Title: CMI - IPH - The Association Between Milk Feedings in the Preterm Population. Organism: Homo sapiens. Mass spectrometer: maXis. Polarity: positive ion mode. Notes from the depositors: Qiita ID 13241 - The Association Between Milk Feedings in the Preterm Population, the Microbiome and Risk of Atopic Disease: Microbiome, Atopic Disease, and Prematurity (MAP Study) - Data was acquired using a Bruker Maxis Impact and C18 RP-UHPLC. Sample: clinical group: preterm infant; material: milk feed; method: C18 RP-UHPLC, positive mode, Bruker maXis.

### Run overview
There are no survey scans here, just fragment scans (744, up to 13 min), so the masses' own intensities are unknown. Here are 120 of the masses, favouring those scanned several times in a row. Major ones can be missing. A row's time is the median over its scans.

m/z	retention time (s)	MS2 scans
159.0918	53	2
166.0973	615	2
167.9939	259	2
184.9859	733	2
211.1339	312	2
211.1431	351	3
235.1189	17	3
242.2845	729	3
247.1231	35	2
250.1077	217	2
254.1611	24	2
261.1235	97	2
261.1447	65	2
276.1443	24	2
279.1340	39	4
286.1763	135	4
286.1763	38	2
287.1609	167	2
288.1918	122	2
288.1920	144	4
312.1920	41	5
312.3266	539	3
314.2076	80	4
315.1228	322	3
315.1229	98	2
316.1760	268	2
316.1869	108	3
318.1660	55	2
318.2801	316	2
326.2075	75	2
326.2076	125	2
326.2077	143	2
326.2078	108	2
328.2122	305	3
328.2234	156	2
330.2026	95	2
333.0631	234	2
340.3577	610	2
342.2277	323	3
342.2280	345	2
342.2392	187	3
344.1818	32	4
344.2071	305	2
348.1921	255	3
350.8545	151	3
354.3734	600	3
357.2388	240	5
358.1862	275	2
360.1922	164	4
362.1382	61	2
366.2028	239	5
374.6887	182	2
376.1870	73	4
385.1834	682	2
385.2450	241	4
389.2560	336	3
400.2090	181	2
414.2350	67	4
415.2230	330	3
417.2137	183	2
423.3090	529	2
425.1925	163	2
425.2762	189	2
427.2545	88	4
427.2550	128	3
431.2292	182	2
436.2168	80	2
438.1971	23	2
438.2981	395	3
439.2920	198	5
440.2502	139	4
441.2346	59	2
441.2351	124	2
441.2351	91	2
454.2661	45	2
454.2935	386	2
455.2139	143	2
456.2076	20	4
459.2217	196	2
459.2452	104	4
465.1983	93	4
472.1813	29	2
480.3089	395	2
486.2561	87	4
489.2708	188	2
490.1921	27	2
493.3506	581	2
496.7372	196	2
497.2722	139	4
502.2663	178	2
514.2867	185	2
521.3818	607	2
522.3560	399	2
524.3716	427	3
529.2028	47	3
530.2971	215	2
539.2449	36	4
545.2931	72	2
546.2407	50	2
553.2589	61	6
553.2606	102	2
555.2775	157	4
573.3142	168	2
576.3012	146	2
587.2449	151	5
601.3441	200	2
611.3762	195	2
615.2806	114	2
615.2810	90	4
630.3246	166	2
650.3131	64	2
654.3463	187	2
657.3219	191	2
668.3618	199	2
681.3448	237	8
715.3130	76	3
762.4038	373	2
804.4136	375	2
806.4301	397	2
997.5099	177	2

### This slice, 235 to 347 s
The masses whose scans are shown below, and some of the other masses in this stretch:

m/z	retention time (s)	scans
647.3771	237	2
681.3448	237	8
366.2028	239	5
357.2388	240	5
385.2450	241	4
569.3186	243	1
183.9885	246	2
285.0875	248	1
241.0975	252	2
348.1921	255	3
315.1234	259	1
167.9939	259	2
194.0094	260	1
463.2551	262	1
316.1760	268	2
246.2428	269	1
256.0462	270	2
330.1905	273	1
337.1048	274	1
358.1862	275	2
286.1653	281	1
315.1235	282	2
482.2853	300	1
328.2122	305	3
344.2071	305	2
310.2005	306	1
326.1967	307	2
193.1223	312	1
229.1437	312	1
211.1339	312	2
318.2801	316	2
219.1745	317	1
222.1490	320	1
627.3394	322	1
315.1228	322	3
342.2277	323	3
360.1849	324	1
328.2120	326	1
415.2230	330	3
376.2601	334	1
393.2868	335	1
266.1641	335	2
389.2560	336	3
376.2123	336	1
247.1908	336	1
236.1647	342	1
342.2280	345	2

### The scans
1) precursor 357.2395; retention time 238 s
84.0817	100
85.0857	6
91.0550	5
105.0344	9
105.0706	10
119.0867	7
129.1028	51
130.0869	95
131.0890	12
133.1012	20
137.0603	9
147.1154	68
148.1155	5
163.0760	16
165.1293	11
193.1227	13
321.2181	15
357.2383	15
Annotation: C18H33N2O5+; most likely C18H32N2O5 as [M+H]+. No structure assigned. Confidence 0.97. Class: Carboxylic acids and derivatives.
Fragment ions:
- 84.0817 C5H10N+
- 91.0550 C7H7+
- 105.0344 C7H5O+
- 105.0706 C8H9+
- 119.0867 C9H11+
- 129.1028 C6H13N2O+
- 130.0869 C6H12NO2+
- 133.1012 C10H13+
- 137.0603 C8H9O2+
- 163.0760 C10H11O2+
- 193.1227 C12H17O2+
- 321.2181 C18H29N2O3+
- 357.2383 C18H33N2O5+ precursor

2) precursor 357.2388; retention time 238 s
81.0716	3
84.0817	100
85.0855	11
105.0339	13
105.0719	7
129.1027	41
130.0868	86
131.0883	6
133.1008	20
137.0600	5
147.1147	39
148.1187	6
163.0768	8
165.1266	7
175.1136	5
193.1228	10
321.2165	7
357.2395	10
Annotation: C18H33N2O5+; most likely C18H32N2O5 as [M+H]+. No structure assigned. Confidence 0.97. Class: Carboxylic acids and derivatives.
Fragment ions:
- 84.0817 C5H10N+
- 105.0339 C7H5O+
- 129.1027 C6H13N2O+
- 130.0868 C6H12NO2+
- 133.1008 C10H13+
- 137.0600 C8H9O2+
- 193.1228 C12H17O2+
- 357.2395 C18H33N2O5+ precursor

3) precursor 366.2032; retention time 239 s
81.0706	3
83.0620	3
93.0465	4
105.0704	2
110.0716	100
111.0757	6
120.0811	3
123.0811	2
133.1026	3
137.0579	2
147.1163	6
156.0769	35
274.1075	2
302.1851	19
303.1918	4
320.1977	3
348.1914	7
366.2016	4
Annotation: C18H28N3O5+; most likely C18H27N3O5 as [M+H]+. No structure assigned. Confidence 0.98. Class: Carboxylic acids and derivatives.
Fragment ions:
- 110.0716 C5H8N3+
- 147.1163 C11H15+
- 156.0769 C6H10N3O2+
- 348.1914 C18H26N3O4+
- 366.2016 C18H28N3O5+ precursor

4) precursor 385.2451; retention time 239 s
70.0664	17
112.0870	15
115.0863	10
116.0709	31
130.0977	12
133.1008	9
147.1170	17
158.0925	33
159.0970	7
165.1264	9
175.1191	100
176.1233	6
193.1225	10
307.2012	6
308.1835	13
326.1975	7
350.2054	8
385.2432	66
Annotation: C18H33N4O5+; most likely C18H32N4O5 as [M+H]+. No structure assigned. Confidence 0.97. Class: Carboxylic acids and derivatives.
Fragment ions:
- 112.0870 C5H10N3+
- 115.0863 C5H11N2O+
- 116.0709 C5H10NO2+
- 130.0977 C5H12N3O+
- 133.1008 C10H13+
- 147.1170 C11H15+
- 158.0925 C6H12N3O2+
- 175.1191 C6H15N4O2+
- 193.1225 C12H17O2+
- 307.2012 C17H27N2O3+
- 326.1975 C17H28NO5+
- 385.2432 C18H33N4O5+ precursor

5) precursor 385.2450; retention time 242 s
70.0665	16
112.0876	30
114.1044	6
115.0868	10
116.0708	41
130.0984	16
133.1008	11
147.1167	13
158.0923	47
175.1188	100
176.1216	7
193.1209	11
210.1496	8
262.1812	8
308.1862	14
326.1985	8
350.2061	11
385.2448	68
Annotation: C18H33N4O5+; most likely C18H32N4O5 as [M+H]+. No structure assigned. Confidence 0.98. Class: Carboxylic acids and derivatives.
Fragment ions:
- 112.0876 C5H10N3+
- 115.0868 C5H11N2O+
- 116.0708 C5H10NO2+
- 130.0984 C5H12N3O+
- 133.1008 C10H13+
- 147.1167 C11H15+
- 158.0923 C6H12N3O2+
- 175.1188 C6H15N4O2+
- 193.1209 C10H15N3O+•
- 210.1496 C12H20NO2+
- 262.1812 C16H24NO2+
- 308.1862 C17H26NO4+
- 385.2448 C18H33N4O5+ precursor

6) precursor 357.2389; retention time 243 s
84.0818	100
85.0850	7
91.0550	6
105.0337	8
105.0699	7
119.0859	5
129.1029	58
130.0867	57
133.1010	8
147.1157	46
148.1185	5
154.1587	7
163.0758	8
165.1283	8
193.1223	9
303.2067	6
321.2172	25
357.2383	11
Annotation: C18H33N2O5+; most likely C18H32N2O5 as [M+H]+. No structure assigned. Confidence 0.97. Class: Carboxylic acids and derivatives.
Fragment ions:
- 84.0818 C5H10N+
- 91.0550 C7H7+
- 105.0337 C7H5O+
- 105.0699 C8H9+
- 119.0859 C9H11+
- 129.1029 C6H13N2O+
- 130.0867 C6H12NO2+
- 133.1010 C10H13+
- 154.1587 C10H20N+
- 163.0758 C10H11O2+
- 165.1283 C11H17O+
- 193.1223 C12H17O2+
- 303.2067 C18H27N2O2+
- 321.2172 C18H29N2O3+
- 357.2383 C18H33N2O5+ precursor

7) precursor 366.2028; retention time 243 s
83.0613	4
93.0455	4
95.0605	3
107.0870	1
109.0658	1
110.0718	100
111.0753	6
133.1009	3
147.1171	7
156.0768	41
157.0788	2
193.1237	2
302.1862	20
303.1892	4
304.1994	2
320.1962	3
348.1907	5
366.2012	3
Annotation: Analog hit: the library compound | CCCCCCCCCC(=O)N=C(Cc1c[nH]cn1)C(=O)O | [M+H]+ | delta +58.0055 | +C2H2O2. 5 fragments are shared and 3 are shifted. Likely C18H27N3O5, observed as [M+H]+. The scaffold is a hypothesis.
Fragment ions:
- 83.0613 C4H7N2+
- 93.0455 C5H5N2+
- 95.0605 C5H7N2+
- 110.0718 C5H8N3+
- 156.0768 C6H10N3O2+
- 366.2012 C18H28N3O5+ precursor

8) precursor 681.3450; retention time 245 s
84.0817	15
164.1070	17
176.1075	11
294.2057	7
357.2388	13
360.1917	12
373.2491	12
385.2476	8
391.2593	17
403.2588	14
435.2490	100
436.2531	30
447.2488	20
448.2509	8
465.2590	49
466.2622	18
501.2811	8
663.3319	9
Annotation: Formula C33H42F2N10O4 ([M+H]+), rings plus double bonds: 17. No structure assigned.
Fragment ions:
- 84.0817 C5H10N+
- 164.1070 C10H14NO+
- 176.1075 C11H14NO+
- 294.2057 C10H25FN7O2+
- 357.2388 C24H31F2+
- 465.2590 C26H31F2N6+
- 663.3319 C33H41F2N10O3+

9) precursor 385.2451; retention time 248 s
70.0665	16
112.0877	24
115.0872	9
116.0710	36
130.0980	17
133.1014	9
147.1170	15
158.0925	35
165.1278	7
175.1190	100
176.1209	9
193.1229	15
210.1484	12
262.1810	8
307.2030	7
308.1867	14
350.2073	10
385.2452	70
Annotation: C18H33N4O5+; most likely C18H32N4O5 as [M+H]+. No structure assigned. Confidence 0.98. Class: Carboxylic acids and derivatives.
Fragment ions:
- 112.0877 C5H10N3+
- 115.0872 C5H11N2O+
- 116.0710 C5H10NO2+
- 130.0980 C5H12N3O+
- 133.1014 C10H13+
- 147.1170 C11H15+
- 158.0925 C6H12N3O2+
- 165.1278 C11H17O+
- 175.1190 C6H15N4O2+
- 193.1229 C12H17O2+
- 210.1484 C12H20NO2+
- 262.1810 C16H24NO2+
- 307.2030 C17H27N2O3+
- 308.1867 C17H26NO4+
- 350.2073 C18H28N3O4+
- 385.2452 C18H33N4O5+ precursor

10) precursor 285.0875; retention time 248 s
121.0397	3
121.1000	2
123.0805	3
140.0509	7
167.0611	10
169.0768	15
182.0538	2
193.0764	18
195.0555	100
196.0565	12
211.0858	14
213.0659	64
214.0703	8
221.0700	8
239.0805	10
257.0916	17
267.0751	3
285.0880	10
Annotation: C15H13N2O4+; most likely C15H12N2O4 as [M+H]+. No structure assigned. Confidence 0.81. Class: Harmala alkaloids.
Fragment ions:
- 167.0611 C11H7N2+
- 169.0768 C11H9N2+
- 193.0764 C13H9N2+
- 195.0555 C12H7N2O+
- 213.0659 C12H9N2O2+
- 257.0916 C14H13N2O3+
- 285.0880 C15H13N2O4+ precursor
Possible structures for C15H12N2O4 [M+H]+ (probability):
- 0.11 O=C(O)c1cc2c([nH]c3ccccc32)c(C(=O)CCO)n1 (in silico)
- 0.04 CC(O)C(=O)c1nc(C(=O)O)cc2c1[nH]c1ccccc12 (in silico)
- 0.85 none of these

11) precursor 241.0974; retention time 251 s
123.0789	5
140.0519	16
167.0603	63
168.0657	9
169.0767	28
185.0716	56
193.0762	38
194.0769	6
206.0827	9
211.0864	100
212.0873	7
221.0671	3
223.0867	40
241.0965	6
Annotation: C14H13N2O2+; most likely C14H12N2O2 as [M+H]+. No structure assigned. Confidence 1.00.
Fragment ions:
- 167.0603 C11H7N2+
- 169.0767 C11H9N2+
- 185.0716 C11H9N2O+
- 193.0762 C13H9N2+
- 211.0864 C13H11N2O+
- 223.0867 C14H11N2O+
- 241.0965 C14H13N2O2+ precursor
Possible structures for C14H12N2O2 [M+H]+ (probability):
- 0.19 3-hydroxy-1-(9H-pyrido[3,4-b]indol-1-yl)propan-1-one, O=C(CCO)c1nccc2c1[nH]c1ccccc12 (in silico)
- 0.81 none of these

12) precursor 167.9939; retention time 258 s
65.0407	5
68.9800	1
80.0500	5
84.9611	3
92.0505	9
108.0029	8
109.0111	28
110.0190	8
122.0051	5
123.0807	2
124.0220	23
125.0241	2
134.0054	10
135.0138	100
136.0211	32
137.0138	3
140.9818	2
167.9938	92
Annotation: [M+H]+ of 2-Mercaptobenzothiazole (C7H5NS2); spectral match. S=c1[nH]c2ccccc2s1 Regioisomers cannot be ruled out by MS2. Compound class: Benzothiazoles.
Fragment ions:
- 68.9800 C3HS+
- 92.0505 C6H6N+
- 109.0111 C6H5S+
- 124.0220 C6H6NS+
- 134.0054 C7H4NS+
- 135.0138 C7H5NS+•
- 136.0211 C7H6NS+
- 167.9938 C7H6NS2+ precursor

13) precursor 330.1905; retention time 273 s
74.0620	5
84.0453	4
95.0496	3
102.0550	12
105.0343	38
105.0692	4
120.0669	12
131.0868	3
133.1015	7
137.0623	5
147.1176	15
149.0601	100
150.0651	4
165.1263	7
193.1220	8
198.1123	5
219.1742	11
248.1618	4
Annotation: [M+NH4]+ of C16H24O6; best candidate, uncertain: 2-[2-[2-(2-methoxyethoxy)ethoxy]ethoxy]ethyl benzoate, COCCOCCOCCOCCOC(=O)c1ccccc1. Confidence 0.60.
Fragment ions:
- 105.0343 C7H5O+
- 133.1015 C10H13+
- 147.1176 C11H15+
- 149.0601 C9H9O2+
- 193.1220 C12H17O2+
- 198.1123 C10H16NO3+
- 219.1742 C15H23O+
Possible structures for C16H24O6 [M+NH4]+ (probability):
- 0.60 2-[2-[2-(2-methoxyethoxy)ethoxy]ethoxy]ethyl benzoate, COCCOCCOCCOCCOC(=O)c1ccccc1
- 0.40 none of these

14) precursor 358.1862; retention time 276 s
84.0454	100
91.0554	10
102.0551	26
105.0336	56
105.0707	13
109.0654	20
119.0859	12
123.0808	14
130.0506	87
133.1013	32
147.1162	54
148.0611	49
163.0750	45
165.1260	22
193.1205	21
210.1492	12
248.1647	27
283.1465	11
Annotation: Composition C17H28NO7+; not identified further. Confidence 1.00. Class: Carboxylic acids and derivatives.
Fragment ions:
- 84.0454 C4H6NO+
- 102.0551 C4H8NO2+
- 105.0336 C7H5O+
- 105.0707 C8H9+
- 109.0654 C7H9O+
- 119.0859 C9H11+
- 123.0808 C8H11O+
- 130.0506 C5H8NO3+
- 133.1013 C10H13+
- 147.1162 C11H15+
- 148.0611 C5H10NO4+
- 163.0750 C10H11O2+
- 210.1492 C12H20NO2+
- 248.1647 C15H22NO2+

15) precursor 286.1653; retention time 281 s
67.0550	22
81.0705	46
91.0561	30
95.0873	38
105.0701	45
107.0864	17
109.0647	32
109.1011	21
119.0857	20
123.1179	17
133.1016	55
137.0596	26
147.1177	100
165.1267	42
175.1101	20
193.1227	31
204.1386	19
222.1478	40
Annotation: A weak lead: FA 12:2;O2 amide of glycine, C14H23NO5, [M+H]+. Confidence 0.51.
Fragment ions:
- 67.0550 C5H7+
- 81.0705 C6H9+
- 105.0701 C8H9+
- 107.0864 C8H11+
- 109.0647 C7H9O+
- 109.1011 C8H13+
- 119.0857 C9H11+
- 123.1179 C9H15+
- 133.1016 C10H13+
- 137.0596 C8H9O2+
- 147.1177 C11H15+
- 165.1267 C11H17O+
- 193.1227 C12H17O2+
- 204.1386 C13H18NO+

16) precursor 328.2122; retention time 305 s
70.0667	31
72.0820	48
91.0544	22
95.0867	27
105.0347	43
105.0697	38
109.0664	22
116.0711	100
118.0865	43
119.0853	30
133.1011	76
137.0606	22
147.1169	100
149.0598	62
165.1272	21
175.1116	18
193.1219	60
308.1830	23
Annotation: Composition C17H30NO5+; not identified further. Confidence 0.94.
Fragment ions:
- 91.0544 C7H7+
- 95.0867 C7H11+
- 105.0697 C8H9+
- 116.0711 C5H10NO2+
- 118.0865 C5H12NO2+
- 119.0853 C9H11+
- 133.1011 C10H13+
- 137.0606 C8H9O2+
- 147.1169 C11H15+
- 149.0598 C9H9O2+
- 165.1272 C11H17O+
- 175.1116 C12H15O+
- 193.1219 C12H17O2+

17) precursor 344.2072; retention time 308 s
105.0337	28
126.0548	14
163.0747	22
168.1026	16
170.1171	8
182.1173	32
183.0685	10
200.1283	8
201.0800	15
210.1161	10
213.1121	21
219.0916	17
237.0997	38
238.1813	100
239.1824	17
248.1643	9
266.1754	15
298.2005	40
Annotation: C17H30NO6+; most likely C17H29NO6 as [M+H]+. No structure assigned. Confidence 0.89.
Fragment ions:
- 105.0337 C7H5O+
- 126.0548 C6H8NO2+
- 163.0747 C10H11O2+
- 168.1026 C9H14NO2+
- 170.1171 C9H16NO2+
- 182.1173 C10H16NO2+
- 200.1283 C10H18NO3+
- 213.1121 C11H17O4+
- 238.1813 C14H24NO2+
- 248.1643 C15H22NO2+
- 266.1754 C15H24NO3+

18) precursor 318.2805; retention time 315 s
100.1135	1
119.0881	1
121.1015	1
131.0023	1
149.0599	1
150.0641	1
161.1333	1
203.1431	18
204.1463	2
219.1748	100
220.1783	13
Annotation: Composition C21H36NO+; not identified further. Confidence 1.00.
Fragment ions:
- 203.1431 C14H19O+
- 219.1748 C15H23O+

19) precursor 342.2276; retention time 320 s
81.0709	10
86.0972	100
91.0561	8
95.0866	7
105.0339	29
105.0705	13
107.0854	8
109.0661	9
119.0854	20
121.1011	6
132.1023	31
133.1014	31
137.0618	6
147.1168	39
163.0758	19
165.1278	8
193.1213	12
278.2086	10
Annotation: C18H32NO5+; most likely C18H31NO5 as [M+H]+. No structure assigned. Confidence 0.94. Class: Carboxylic acids and derivatives.
Fragment ions:
- 81.0709 C6H9+
- 86.0972 C5H12N+
- 95.0866 C7H11+
- 105.0339 C7H5O+
- 105.0705 C8H9+
- 107.0854 C8H11+
- 119.0854 C9H11+
- 121.1011 C9H13+
- 132.1023 C6H14NO2+
- 133.1014 C10H13+
- 147.1168 C11H15+
- 163.0758 C10H11O2+
- 165.1278 C11H17O+

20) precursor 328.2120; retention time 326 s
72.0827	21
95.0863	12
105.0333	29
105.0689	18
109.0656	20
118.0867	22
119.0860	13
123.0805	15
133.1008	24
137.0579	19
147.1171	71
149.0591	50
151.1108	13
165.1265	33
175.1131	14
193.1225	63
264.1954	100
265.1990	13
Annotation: Composition C17H30NO5+; not identified further. Confidence 0.99. Class: Carboxylic acids and derivatives.
Fragment ions:
- 95.0863 C7H11+
- 105.0333 C7H5O+
- 109.0656 C7H9O+
- 118.0867 C5H12NO2+
- 119.0860 C9H11+
- 123.0805 C8H11O+
- 133.1008 C10H13+
- 147.1171 C11H15+
- 149.0591 C9H9O2+
- 193.1225 C12H17O2+
- 264.1954 C16H26NO2+

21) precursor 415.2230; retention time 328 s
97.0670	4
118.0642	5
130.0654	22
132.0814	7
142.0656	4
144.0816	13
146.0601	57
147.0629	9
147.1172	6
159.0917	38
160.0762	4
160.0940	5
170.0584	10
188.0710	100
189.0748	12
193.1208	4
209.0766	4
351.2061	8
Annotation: C23H31N2O5+; most likely C23H30N2O5 as [M+H]+. No structure assigned. Confidence 0.96. Class: Carboxylic acids and derivatives.
Fragment ions:
- 130.0654 C9H8N+
- 132.0814 C9H10N+
- 144.0816 C10H10N+
- 146.0601 C9H8NO+
- 147.1172 C11H15+
- 159.0917 C10H11N2+
- 170.0584 C8H10O4+•
- 188.0710 C11H10NO2+
- 351.2061 C22H27N2O2+

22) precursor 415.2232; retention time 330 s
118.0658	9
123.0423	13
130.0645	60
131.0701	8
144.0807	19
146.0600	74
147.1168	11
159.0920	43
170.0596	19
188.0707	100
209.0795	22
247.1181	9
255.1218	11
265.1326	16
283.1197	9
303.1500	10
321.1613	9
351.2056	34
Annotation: C23H31N2O5+; most likely C23H30N2O5 as [M+H]+. No structure assigned. Confidence 0.93. Class: Carboxylic acids and derivatives.
Fragment ions:
- 118.0658 C8H8N+
- 130.0645 C9H8N+
- 144.0807 C10H10N+
- 146.0600 C9H8NO+
- 147.1168 C11H15+
- 159.0920 C10H11N2+
- 170.0596 C11H8NO+
- 188.0707 C11H10NO2+
- 303.1500 C20H19N2O+
- 321.1613 C20H21N2O2+
- 351.2056 C19H29NO5+•

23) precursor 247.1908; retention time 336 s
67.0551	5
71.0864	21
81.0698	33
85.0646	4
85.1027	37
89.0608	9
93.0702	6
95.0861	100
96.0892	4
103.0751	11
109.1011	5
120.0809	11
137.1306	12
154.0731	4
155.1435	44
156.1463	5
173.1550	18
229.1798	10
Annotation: By mass alone: 155.1435 C10H19O+, 120.0809 C8H10N+, 103.0751 C5H11O2+. No confident formula. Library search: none.

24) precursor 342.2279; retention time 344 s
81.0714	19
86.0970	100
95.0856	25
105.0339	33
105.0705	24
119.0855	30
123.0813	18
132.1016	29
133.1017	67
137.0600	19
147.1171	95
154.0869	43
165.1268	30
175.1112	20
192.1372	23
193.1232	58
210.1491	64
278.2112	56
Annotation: C18H32NO5+; most likely C18H31NO5 as [M+H]+. No structure assigned. Confidence 0.95. Class: Carboxylic acids and derivatives.
Fragment ions:
- 86.0970 C5H12N+
- 95.0856 C7H11+
- 105.0339 C7H5O+
- 105.0705 C8H9+
- 119.0855 C9H11+
- 123.0813 C8H11O+
- 132.1016 C6H14NO2+
- 133.1017 C10H13+
- 137.0600 C8H9O2+
- 147.1171 C11H15+
- 154.0869 C8H12NO2+
- 165.1268 C11H17O+
- 175.1112 C12H15O+
- 193.1232 C12H17O2+
- 210.1491 C12H20NO2+
- 278.2112 C17H28NO2+

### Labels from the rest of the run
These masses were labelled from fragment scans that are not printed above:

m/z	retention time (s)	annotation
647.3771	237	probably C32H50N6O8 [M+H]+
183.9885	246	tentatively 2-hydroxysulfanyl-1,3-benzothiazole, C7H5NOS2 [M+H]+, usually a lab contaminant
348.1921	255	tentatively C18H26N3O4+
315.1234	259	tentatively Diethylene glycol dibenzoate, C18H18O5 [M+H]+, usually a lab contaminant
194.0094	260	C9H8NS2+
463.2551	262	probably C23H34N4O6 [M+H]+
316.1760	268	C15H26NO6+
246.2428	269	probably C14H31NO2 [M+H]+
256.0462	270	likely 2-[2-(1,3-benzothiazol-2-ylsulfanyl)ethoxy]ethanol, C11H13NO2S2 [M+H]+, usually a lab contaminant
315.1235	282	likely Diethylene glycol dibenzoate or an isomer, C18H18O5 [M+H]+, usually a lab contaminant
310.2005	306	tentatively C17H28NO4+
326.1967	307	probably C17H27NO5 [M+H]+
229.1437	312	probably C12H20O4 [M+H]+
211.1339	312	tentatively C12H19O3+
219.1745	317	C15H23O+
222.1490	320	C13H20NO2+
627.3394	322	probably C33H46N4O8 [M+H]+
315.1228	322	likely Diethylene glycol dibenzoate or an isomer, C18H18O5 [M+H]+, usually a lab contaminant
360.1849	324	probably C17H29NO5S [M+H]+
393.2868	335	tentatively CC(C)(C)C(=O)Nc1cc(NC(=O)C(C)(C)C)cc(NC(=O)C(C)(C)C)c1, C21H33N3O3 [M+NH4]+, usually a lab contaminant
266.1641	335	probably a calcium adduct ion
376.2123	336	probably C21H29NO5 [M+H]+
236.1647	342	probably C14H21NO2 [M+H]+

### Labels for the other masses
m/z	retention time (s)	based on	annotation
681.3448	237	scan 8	probably C33H42F2N10O4 [M+H]+
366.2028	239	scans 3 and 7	probably C18H27N3O5 [M+H]+
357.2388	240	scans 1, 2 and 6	probably C18H32N2O5 [M+H]+
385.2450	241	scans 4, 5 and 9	probably C18H32N4O5 [M+H]+
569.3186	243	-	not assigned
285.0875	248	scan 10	probably C15H12N2O4 [M+H]+
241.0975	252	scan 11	probably C14H12N2O2 [M+H]+
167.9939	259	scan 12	putatively 2-Mercaptobenzothiazole, C7H5NS2 [M+H]+, usually a lab contaminant
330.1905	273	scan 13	tentatively 2-[2-[2-(2-methoxyethoxy)ethoxy]ethoxy]ethyl benzoate, C16H24O6 [M+NH4]+, usually a lab contaminant
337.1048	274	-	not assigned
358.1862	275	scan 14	C17H28NO7+
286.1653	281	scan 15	tentatively FA 12:2;O2 amide of glycine, C14H23NO5 [M+H]+
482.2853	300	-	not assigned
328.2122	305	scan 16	C17H30NO5+
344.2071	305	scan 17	probably C17H29NO6 [M+H]+
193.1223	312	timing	probably [M+H-2H2O]+ of the molecule that gives 229.1437 (C12H20O4)
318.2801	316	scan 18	C21H36NO+
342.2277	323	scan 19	probably C18H31NO5 [M+H]+
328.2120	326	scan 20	C17H30NO5+
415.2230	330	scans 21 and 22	probably C23H30N2O5 [M+H]+
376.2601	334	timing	probably [M+H]+ of the molecule that gives 393.2868 (C21H33N3O3), usually a lab contaminant
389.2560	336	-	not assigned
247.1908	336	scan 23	not assigned
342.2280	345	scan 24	probably C18H31NO5 [M+H]+

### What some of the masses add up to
- At 312 s, 2 masses probably come from one molecule, C12H20O4: 229.1437 [M+H]+ and 193.1223 [M+H-2H2O]+.
- At 335 s, 2 masses probably come from one molecule, tentatively CC(C)(C)C(=O)Nc1cc(NC(=O)C(C)(C)C)cc(NC(=O)C(C)(C)C)c1 (C21H33N3O3), usually a lab contaminant: 393.2868 [M+NH4]+ and 376.2601 [M+H]+.